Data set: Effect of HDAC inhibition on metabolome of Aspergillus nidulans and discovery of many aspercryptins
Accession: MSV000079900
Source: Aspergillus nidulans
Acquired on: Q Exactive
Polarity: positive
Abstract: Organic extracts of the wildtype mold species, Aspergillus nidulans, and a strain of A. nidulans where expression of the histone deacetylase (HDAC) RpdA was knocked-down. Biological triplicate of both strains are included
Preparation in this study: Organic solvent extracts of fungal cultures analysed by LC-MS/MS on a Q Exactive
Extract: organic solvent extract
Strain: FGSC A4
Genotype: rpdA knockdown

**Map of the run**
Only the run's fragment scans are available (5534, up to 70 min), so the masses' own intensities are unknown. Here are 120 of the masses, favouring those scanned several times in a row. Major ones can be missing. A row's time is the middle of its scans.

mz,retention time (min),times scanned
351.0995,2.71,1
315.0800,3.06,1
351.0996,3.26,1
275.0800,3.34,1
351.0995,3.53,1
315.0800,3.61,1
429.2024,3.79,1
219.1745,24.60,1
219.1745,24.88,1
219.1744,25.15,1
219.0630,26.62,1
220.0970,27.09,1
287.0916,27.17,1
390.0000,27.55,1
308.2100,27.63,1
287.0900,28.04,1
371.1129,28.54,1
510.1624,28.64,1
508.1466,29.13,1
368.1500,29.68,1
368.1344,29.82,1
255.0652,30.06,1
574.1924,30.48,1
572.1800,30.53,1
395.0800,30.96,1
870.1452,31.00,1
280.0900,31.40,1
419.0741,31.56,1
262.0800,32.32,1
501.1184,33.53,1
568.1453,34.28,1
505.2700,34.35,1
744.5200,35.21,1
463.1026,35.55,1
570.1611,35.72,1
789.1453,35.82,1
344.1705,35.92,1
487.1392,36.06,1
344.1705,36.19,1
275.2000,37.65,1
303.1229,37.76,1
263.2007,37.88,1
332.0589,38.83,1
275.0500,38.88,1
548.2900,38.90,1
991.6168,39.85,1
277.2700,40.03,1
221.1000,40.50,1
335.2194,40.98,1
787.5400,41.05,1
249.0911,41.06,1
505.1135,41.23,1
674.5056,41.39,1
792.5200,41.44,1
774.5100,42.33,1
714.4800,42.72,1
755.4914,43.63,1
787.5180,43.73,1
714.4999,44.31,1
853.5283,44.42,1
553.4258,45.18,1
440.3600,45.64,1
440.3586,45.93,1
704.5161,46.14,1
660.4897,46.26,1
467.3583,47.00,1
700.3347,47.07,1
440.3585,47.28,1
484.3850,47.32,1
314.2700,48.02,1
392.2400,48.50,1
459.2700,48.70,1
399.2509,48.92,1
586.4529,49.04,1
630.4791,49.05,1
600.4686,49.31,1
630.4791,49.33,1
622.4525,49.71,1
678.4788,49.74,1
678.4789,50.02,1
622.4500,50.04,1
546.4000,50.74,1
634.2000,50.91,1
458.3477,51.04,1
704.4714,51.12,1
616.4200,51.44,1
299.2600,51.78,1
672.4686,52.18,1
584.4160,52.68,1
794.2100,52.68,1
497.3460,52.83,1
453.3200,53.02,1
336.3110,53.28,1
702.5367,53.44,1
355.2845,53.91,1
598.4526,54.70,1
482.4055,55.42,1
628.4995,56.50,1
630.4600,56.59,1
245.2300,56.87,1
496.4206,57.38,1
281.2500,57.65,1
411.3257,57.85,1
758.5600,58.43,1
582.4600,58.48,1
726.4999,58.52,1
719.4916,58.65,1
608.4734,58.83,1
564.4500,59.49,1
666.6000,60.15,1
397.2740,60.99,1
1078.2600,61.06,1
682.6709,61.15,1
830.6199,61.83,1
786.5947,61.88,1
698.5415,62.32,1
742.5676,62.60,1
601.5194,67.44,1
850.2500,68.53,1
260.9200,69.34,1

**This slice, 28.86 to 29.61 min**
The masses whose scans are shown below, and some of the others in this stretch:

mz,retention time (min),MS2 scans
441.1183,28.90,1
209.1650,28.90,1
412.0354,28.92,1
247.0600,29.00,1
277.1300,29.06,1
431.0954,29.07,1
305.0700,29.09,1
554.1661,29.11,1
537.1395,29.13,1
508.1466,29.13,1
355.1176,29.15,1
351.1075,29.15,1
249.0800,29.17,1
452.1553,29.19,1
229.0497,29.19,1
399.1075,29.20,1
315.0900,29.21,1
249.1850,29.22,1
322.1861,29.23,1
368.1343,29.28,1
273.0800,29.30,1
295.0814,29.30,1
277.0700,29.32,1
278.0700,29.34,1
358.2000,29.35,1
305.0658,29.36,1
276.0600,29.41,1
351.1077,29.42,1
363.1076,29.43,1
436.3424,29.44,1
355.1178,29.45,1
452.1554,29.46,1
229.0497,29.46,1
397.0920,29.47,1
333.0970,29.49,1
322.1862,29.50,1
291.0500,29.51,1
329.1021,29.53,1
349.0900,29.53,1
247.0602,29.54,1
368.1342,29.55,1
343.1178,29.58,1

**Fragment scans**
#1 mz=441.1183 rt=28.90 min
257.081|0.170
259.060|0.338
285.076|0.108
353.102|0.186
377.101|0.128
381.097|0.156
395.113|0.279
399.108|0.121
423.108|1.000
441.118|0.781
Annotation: Ion C23H21O9+, likely [M+H]+ of C23H20O9; structure open.
Annotated peaks:
  257.081 C15H13O4+
  259.060 C14H11O5+
  285.076 C16H13O5+
  353.102 C20H17O6+
  381.097 C21H17O7+
  395.113 C22H19O7+
  399.108 C21H19O8+
  423.108 C23H19O8+
  441.118 C23H21O9+ (precursor)

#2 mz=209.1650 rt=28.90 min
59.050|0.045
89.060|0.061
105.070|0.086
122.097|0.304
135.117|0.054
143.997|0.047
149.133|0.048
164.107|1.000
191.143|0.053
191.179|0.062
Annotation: The ion is C12H21N2O+.
Annotated peaks:
  59.050 C3H7O+
  105.070 C8H9+
  122.097 C8H12N+
  135.117 C10H15+
  149.133 C11H17+
  164.107 C10H14NO+

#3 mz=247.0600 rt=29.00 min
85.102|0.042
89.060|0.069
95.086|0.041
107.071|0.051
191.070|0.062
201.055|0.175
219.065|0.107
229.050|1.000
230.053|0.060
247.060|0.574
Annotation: Ion C13H11O5+, likely [M+H]+ of C13H10O5; structure open.
Annotated peaks:
  191.070 C11H11O3+
  201.055 C12H9O3+
  219.065 C12H11O4+
  229.050 C13H9O4+
  247.060 C13H11O5+ (precursor)

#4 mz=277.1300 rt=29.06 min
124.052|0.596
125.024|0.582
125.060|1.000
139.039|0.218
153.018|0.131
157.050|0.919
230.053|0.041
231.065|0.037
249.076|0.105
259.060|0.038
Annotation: [M+H]+ of C12H20O7; a weak lead is Triethyl citrate, CCOC(=O)CC(O)(CC(=O)OCC)C(=O)OCC or something close to it.
Annotated peaks:
  124.052 C7H8O2+•
  125.024 C6H5O3+
  125.060 C7H9O2+
  139.039 C7H7O3+
  157.050 C7H9O4+
Ranked candidates for C12H20O7 [M+H]+:
  Triethyl citrate, CCOC(=O)CC(O)(CC(=O)OCC)C(=O)OCC, p=0.37
  none of these, p=0.63

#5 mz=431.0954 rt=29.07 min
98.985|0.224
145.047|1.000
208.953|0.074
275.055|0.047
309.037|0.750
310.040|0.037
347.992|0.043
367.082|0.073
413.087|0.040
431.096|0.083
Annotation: Formula candidates: C19H20NaO10+ 0.66. Top candidate: [M+Na]+ of C19H20O10. If C19H20NaO10+: assigned product ions: 413.087 C19H18NaO9+, 367.082 C18H16NaO7+, 309.037 C15H10NaO6+, 275.055 C12H12NaO6+, 145.047 C4H10NaO4+. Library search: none.

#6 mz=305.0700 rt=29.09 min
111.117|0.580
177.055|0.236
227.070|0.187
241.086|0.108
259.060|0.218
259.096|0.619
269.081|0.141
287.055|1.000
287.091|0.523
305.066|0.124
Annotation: Reads as metal adduct ion.

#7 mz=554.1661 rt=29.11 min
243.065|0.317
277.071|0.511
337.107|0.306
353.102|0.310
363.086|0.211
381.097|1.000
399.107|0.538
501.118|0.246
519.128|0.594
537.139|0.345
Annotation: Ion C28H28NO11+, likely [M+NH4]+ of C28H24O11; structure open.
Annotated peaks:
  243.065 C14H11O4+
  277.071 C14H13O6+
  337.107 C20H17O5+
  353.102 C20H17O6+
  363.086 C21H15O6+
  381.097 C21H17O7+
  399.107 C21H19O8+
  501.118 C28H21O9+
  519.128 C28H23O10+
  537.139 C28H25O11+

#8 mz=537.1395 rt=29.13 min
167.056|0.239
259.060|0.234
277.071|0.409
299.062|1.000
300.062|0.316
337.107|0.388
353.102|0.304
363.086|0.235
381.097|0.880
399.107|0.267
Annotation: Ion C28H25O11+, likely [M+H]+ of C28H24O11; structure open.
Annotated peaks:
  167.056 C5H11O6+
  259.060 C14H11O5+
  277.071 C14H13O6+
  299.062 C9H15O11+
  337.107 C20H17O5+
  353.102 C20H17O6+
  363.086 C21H15O6+
  381.097 C21H17O7+
  399.107 C21H19O8+

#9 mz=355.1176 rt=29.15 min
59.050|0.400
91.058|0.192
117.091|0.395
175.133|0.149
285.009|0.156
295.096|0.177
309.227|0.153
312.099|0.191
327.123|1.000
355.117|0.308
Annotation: Ion C20H19O6+, likely [M+H]+ of C20H18O6; structure open.
Annotated peaks:
  59.050 C3H7O+
  295.096 C18H15O4+
  312.099 C18H16O5+•
  327.123 C19H19O5+
  355.117 C20H19O6+ (precursor)

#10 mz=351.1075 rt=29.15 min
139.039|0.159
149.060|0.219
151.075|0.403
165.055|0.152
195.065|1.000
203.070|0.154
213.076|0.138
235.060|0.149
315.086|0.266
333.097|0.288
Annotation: The ion is C17H19O8+.
Annotated peaks:
  139.039 C7H7O3+
  149.060 C9H9O2+
  151.075 C9H11O2+
  165.055 C9H9O3+
  195.065 C10H11O4+
  203.070 C12H11O3+
  213.076 C10H13O5+
  235.060 C12H11O5+
  315.086 C17H15O6+
  333.097 C17H17O7+

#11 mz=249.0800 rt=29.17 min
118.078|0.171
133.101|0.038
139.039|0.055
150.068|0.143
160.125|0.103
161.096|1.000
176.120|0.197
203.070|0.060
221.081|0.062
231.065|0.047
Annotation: Formula candidates: C13H14ClN2O+ 0.10. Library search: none.

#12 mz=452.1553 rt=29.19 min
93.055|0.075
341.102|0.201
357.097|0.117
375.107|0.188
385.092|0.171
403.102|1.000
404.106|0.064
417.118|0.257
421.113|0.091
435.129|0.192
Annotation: Ion C21H26NO10+, likely [M+NH4]+ of C21H22O10; structure open.
Annotated peaks:
  93.055 C3H9O3+
  341.102 C19H17O6+
  357.097 C19H17O7+
  375.107 C19H19O8+
  385.092 C20H17O8+
  403.102 C20H19O9+
  417.118 C21H21O9+
  421.113 C20H21O10+
  435.129 C21H23O10+

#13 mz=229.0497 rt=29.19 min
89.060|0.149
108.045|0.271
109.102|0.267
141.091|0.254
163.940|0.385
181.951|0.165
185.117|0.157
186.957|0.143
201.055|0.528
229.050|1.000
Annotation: Tentative composition C13H9O4+.

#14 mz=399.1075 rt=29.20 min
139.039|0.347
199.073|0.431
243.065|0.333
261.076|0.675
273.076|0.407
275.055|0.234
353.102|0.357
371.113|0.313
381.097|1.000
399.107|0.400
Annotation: Ion C21H19O8+, likely [M+H]+ of C21H18O8; structure open.
Annotated peaks:
  139.039 C7H7O3+
  243.065 C14H11O4+
  261.076 C14H13O5+
  273.076 C15H13O5+
  275.055 C14H11O6+
  353.102 C20H17O6+
  371.113 C20H19O7+
  381.097 C21H17O7+
  399.107 C21H19O8+ (precursor)

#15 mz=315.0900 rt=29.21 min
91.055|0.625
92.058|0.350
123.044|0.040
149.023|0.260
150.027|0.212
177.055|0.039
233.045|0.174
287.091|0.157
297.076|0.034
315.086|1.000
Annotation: Small ions: 123.044 C7H7O2+, 91.055 C7H7+. No formula scored well. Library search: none.

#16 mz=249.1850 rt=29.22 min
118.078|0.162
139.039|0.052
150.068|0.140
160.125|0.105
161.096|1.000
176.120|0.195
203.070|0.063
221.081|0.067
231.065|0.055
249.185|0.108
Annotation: Ion C16H25O2+, likely [M+H]+ of C16H24O2; structure open.
Annotated peaks:
  118.078 C9H10+•
  150.068 C9H10O2+•
  160.125 C12H16+•
  161.096 C11H13O+
  176.120 C12H16O+•
  249.185 C16H25O2+ (precursor)

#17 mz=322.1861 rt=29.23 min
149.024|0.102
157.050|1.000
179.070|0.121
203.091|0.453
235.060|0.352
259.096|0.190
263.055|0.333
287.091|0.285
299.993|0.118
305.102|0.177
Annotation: Ion C14H28NO7+, likely [M+NH4]+ of C14H24O7; structure open. Much of the strong signal is not assigned to this ion.

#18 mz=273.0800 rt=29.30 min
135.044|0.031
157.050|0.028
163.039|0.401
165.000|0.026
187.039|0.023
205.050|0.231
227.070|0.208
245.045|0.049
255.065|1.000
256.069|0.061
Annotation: Probably not a sample metabolite as such: calcium adduct ion, CaC14H17O3+.

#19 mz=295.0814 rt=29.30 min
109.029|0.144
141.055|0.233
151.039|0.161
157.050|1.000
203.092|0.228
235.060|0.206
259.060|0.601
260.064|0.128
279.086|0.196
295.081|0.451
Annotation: The ion is C14H15O7+.
Annotated peaks:
  109.029 C6H5O2+
  141.055 C7H9O3+
  151.039 C8H7O3+
  157.050 C7H9O4+
  235.060 C12H11O5+
  259.060 C14H11O5+
  295.081 C14H15O7+ (precursor)

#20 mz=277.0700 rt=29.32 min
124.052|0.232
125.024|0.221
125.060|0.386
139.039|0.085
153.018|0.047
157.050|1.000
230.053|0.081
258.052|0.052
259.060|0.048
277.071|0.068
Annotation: Tentative composition C14H13O6+.
Annotated peaks:
  124.052 C7H8O2+•
  125.024 C6H5O3+
  125.060 C7H9O2+
  139.039 C7H7O3+
  153.018 C7H5O4+
  157.050 C7H9O4+
  259.060 C14H11O5+
  277.071 C14H13O6+ (precursor)

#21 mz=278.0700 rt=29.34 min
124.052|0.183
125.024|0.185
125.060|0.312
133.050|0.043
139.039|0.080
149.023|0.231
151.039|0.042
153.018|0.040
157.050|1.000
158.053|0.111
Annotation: Small ions: 125.024 C6H5O3+. Formula candidates: C10H16NO6S+ 0.19. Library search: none.

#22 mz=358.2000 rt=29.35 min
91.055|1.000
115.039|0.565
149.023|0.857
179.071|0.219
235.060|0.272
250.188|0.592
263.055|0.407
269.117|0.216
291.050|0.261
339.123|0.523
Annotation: Ion C21H28NO4+, likely [M+NH4]+ of C21H24O4; structure open. This scan alone may not settle the call.
Annotated peaks:
  91.055 C7H7+
  115.039 C5H7O3+
  149.023 C8H5O3+
  179.071 C10H11O3+
  269.117 C17H17O3+

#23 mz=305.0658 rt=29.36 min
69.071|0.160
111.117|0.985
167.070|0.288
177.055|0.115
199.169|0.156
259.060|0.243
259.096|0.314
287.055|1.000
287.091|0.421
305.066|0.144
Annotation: Ion C15H13O7+, likely [M+H]+ of C15H12O7; structure open. Much of the strong signal is not assigned to this ion.

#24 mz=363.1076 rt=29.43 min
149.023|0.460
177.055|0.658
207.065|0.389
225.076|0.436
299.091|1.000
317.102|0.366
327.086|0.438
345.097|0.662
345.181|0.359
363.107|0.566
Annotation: Ion C18H19O8+, likely [M+H]+ of C18H18O8; structure open.
Annotated peaks:
  149.023 C8H5O3+
  177.055 C10H9O3+
  207.065 C11H11O4+
  225.076 C11H13O5+
  299.091 C17H15O5+
  317.102 C17H17O6+
  327.086 C18H15O6+
  345.097 C18H17O7+
  363.107 C18H19O8+ (precursor)

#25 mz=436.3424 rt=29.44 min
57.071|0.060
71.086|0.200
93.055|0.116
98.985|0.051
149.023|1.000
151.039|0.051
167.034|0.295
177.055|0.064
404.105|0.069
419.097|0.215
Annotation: The ion is C26H46NO4+.
Annotated peaks:
  57.071 C4H9+
  71.086 C5H11+
  93.055 C3H9O3+
  149.023 C8H5O3+
  151.039 C8H7O3+
  167.034 C8H7O4+
  177.055 C10H9O3+

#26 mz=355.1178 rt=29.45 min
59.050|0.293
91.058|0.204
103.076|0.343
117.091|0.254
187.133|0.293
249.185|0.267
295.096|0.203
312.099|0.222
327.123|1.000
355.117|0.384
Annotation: Ion C20H19O6+, likely [M+H]+ of C20H18O6; structure open.
Annotated peaks:
  59.050 C3H7O+
  103.076 C5H11O2+
  295.096 C18H15O4+
  312.099 C18H16O5+•
  327.123 C19H19O5+
  355.117 C20H19O6+ (precursor)

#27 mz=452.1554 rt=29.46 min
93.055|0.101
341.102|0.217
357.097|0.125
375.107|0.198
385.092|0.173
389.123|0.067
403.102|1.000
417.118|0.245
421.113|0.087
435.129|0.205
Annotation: Ion C21H26NO10+, likely [M+NH4]+ of C21H22O10; structure open.
Annotated peaks:
  93.055 C3H9O3+
  341.102 C19H17O6+
  357.097 C19H17O7+
  375.107 C19H19O8+
  385.092 C20H17O8+
  389.123 C20H21O8+
  403.102 C20H19O9+
  417.118 C21H21O9+
  421.113 C20H21O10+
  435.129 C21H23O10+

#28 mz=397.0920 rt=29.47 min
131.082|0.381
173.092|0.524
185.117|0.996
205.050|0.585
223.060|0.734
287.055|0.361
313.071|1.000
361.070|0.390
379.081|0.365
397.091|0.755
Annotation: Ion C21H17O8+, likely [M+H]+ of C21H16O8; structure open.
Annotated peaks:
  205.050 C11H9O4+
  223.060 C11H11O5+
  287.055 C15H11O6+
  313.071 C17H13O6+
  361.070 C21H13O6+
  379.081 C21H15O7+
  397.091 C21H17O8+ (precursor)

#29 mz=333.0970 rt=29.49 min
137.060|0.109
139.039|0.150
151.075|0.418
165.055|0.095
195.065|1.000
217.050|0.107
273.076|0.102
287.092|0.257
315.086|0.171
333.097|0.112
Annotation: The ion is C17H17O7+.
Annotated peaks:
  137.060 C8H9O2+
  139.039 C7H7O3+
  151.075 C9H11O2+
  165.055 C9H9O3+
  195.065 C10H11O4+
  217.050 C12H9O4+
  273.076 C15H13O5+
  287.092 C16H15O5+
  315.086 C17H15O6+
  333.097 C17H17O7+ (precursor)

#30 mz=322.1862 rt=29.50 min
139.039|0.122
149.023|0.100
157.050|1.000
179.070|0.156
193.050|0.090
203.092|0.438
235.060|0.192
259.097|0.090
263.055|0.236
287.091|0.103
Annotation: Ion C14H28NO7+, likely [M+NH4]+ of C14H24O7; structure open.
Annotated peaks:
  139.039 C7H7O3+
  149.023 C8H5O3+
  157.050 C7H9O4+
  203.092 C9H15O5+

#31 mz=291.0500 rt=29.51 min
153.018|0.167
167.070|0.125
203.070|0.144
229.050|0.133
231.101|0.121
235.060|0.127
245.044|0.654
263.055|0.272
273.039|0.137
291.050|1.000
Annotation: Ion C14H11O7+, likely [M+H]+ of C14H10O7; structure open.
Annotated peaks:
  153.018 C7H5O4+
  203.070 C12H11O3+
  229.050 C13H9O4+
  235.060 C12H11O5+
  245.044 C13H9O5+
  263.055 C13H11O6+
  273.039 C14H9O6+
  291.050 C14H11O7+ (precursor)

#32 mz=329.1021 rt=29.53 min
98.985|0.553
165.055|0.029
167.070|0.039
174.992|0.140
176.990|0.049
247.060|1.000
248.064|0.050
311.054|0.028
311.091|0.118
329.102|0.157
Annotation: Ion C18H17O6+, likely [M+H]+ of C18H16O6; structure open.
Annotated peaks:
  247.060 C13H11O5+
  311.091 C18H15O5+
  329.102 C18H17O6+ (precursor)

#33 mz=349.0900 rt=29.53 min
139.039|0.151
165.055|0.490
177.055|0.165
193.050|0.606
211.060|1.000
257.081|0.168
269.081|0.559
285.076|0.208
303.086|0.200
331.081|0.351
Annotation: Ion C17H17O8+, likely [M+H]+ of C17H16O8; structure open.
Annotated peaks:
  139.039 C7H7O3+
  165.055 C9H9O3+
  177.055 C10H9O3+
  193.050 C10H9O4+
  211.060 C10H11O5+
  257.081 C15H13O4+
  269.081 C16H13O4+
  285.076 C16H13O5+
  303.086 C16H15O6+
  331.081 C17H15O7+

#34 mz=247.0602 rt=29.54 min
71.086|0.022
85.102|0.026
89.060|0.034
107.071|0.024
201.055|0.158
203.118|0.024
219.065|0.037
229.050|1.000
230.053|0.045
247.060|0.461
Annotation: The ion is C13H11O5+.
Annotated peaks:
  201.055 C12H9O3+
  229.050 C13H9O4+
  247.060 C13H11O5+ (precursor)

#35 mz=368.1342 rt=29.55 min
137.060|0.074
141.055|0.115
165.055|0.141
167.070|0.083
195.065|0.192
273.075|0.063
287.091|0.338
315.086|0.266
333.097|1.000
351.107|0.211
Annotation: Ion C17H22NO8+, likely [M+NH4]+ of C17H18O8; structure open.
Annotated peaks:
  137.060 C8H9O2+
  141.055 C7H9O3+
  165.055 C9H9O3+
  167.070 C9H11O3+
  195.065 C10H11O4+
  273.075 C15H13O5+
  287.091 C16H15O5+
  315.086 C17H15O6+
  333.097 C17H17O7+
  351.107 C17H19O8+

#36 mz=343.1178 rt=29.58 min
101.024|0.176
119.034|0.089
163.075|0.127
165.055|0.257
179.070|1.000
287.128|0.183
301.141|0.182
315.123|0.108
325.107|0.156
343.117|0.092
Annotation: The ion is C19H19O6+.
Annotated peaks:
  101.024 C4H5O3+
  119.034 C4H7O4+
  163.075 C10H11O2+
  165.055 C9H9O3+
  179.070 C10H11O3+
  287.128 C17H19O4+
  315.123 C18H19O5+
  325.107 C19H17O5+
  343.117 C19H19O6+ (precursor)

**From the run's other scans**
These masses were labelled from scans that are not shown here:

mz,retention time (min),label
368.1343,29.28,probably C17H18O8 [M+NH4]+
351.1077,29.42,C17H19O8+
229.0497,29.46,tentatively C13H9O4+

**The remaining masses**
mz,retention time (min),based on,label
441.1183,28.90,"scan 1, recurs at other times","probably C23H20O9 [M+H]+ (perhaps background, or a peak's tail)"
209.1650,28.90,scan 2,C12H21N2O+
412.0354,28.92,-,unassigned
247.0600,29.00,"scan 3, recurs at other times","probably C13H10O5 [M+H]+ (perhaps background, or a peak's tail)"
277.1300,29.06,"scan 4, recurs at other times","tentatively Triethyl citrate or an isomer, C12H20O7 [M+H]+, usually a lab contaminant (perhaps background, or a peak's tail)"
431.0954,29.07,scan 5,unassigned
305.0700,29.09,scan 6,probably a metal adduct ion
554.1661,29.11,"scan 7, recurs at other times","probably C28H24O11 [M+NH4]+ (perhaps background, or a peak's tail)"
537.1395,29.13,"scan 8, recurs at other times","probably C28H24O11 [M+H]+ (perhaps background, or a peak's tail)"
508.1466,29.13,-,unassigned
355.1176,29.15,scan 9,probably C20H18O6 [M+H]+
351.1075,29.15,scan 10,C17H19O8+
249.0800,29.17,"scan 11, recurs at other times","unassigned (perhaps background, or a peak's tail)"
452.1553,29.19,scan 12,probably C21H22O10 [M+NH4]+
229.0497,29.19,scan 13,tentatively C13H9O4+
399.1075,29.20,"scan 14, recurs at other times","probably C21H18O8 [M+H]+ (perhaps background, or a peak's tail)"
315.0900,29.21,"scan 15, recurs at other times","unassigned (perhaps background, or a peak's tail)"
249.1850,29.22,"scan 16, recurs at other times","probably C16H24O2 [M+H]+ (perhaps background, or a peak's tail)"
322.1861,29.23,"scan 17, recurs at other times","probably C14H24O7 [M+NH4]+ (the spectrum may be mixed) (perhaps background, or a peak's tail)"
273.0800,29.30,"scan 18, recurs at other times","probably a calcium adduct ion (perhaps background, or a peak's tail)"
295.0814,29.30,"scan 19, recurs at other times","C14H15O7+ (perhaps background, or a peak's tail)"
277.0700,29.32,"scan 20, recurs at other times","tentatively C14H13O6+ (perhaps background, or a peak's tail)"
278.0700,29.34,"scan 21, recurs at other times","unassigned (perhaps background, or a peak's tail)"
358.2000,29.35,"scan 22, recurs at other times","probably C21H24O4 [M+NH4]+ (perhaps background, or a peak's tail)"
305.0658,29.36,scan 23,probably C15H12O7 [M+H]+ (the spectrum may be mixed)
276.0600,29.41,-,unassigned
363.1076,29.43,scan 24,probably C18H18O8 [M+H]+
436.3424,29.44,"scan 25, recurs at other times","C26H46NO4+ (perhaps background, or a peak's tail)"
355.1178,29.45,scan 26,probably C20H18O6 [M+H]+
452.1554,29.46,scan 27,probably C21H22O10 [M+NH4]+
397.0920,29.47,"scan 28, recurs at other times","probably C21H16O8 [M+H]+ (perhaps background, or a peak's tail)"
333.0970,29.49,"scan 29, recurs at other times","C17H17O7+ (perhaps background, or a peak's tail)"
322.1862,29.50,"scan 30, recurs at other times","probably C14H24O7 [M+NH4]+ (perhaps background, or a peak's tail)"
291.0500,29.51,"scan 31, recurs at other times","probably C14H10O7 [M+H]+ (perhaps background, or a peak's tail)"
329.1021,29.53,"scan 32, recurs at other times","probably C18H16O6 [M+H]+ (perhaps background, or a peak's tail)"
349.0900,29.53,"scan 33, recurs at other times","probably C17H16O8 [M+H]+ (perhaps background, or a peak's tail)"
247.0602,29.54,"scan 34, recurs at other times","C13H11O5+ (perhaps background, or a peak's tail)"
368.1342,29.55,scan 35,probably C17H18O8 [M+NH4]+
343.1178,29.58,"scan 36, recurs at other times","C19H19O6+ (perhaps background, or a peak's tail)"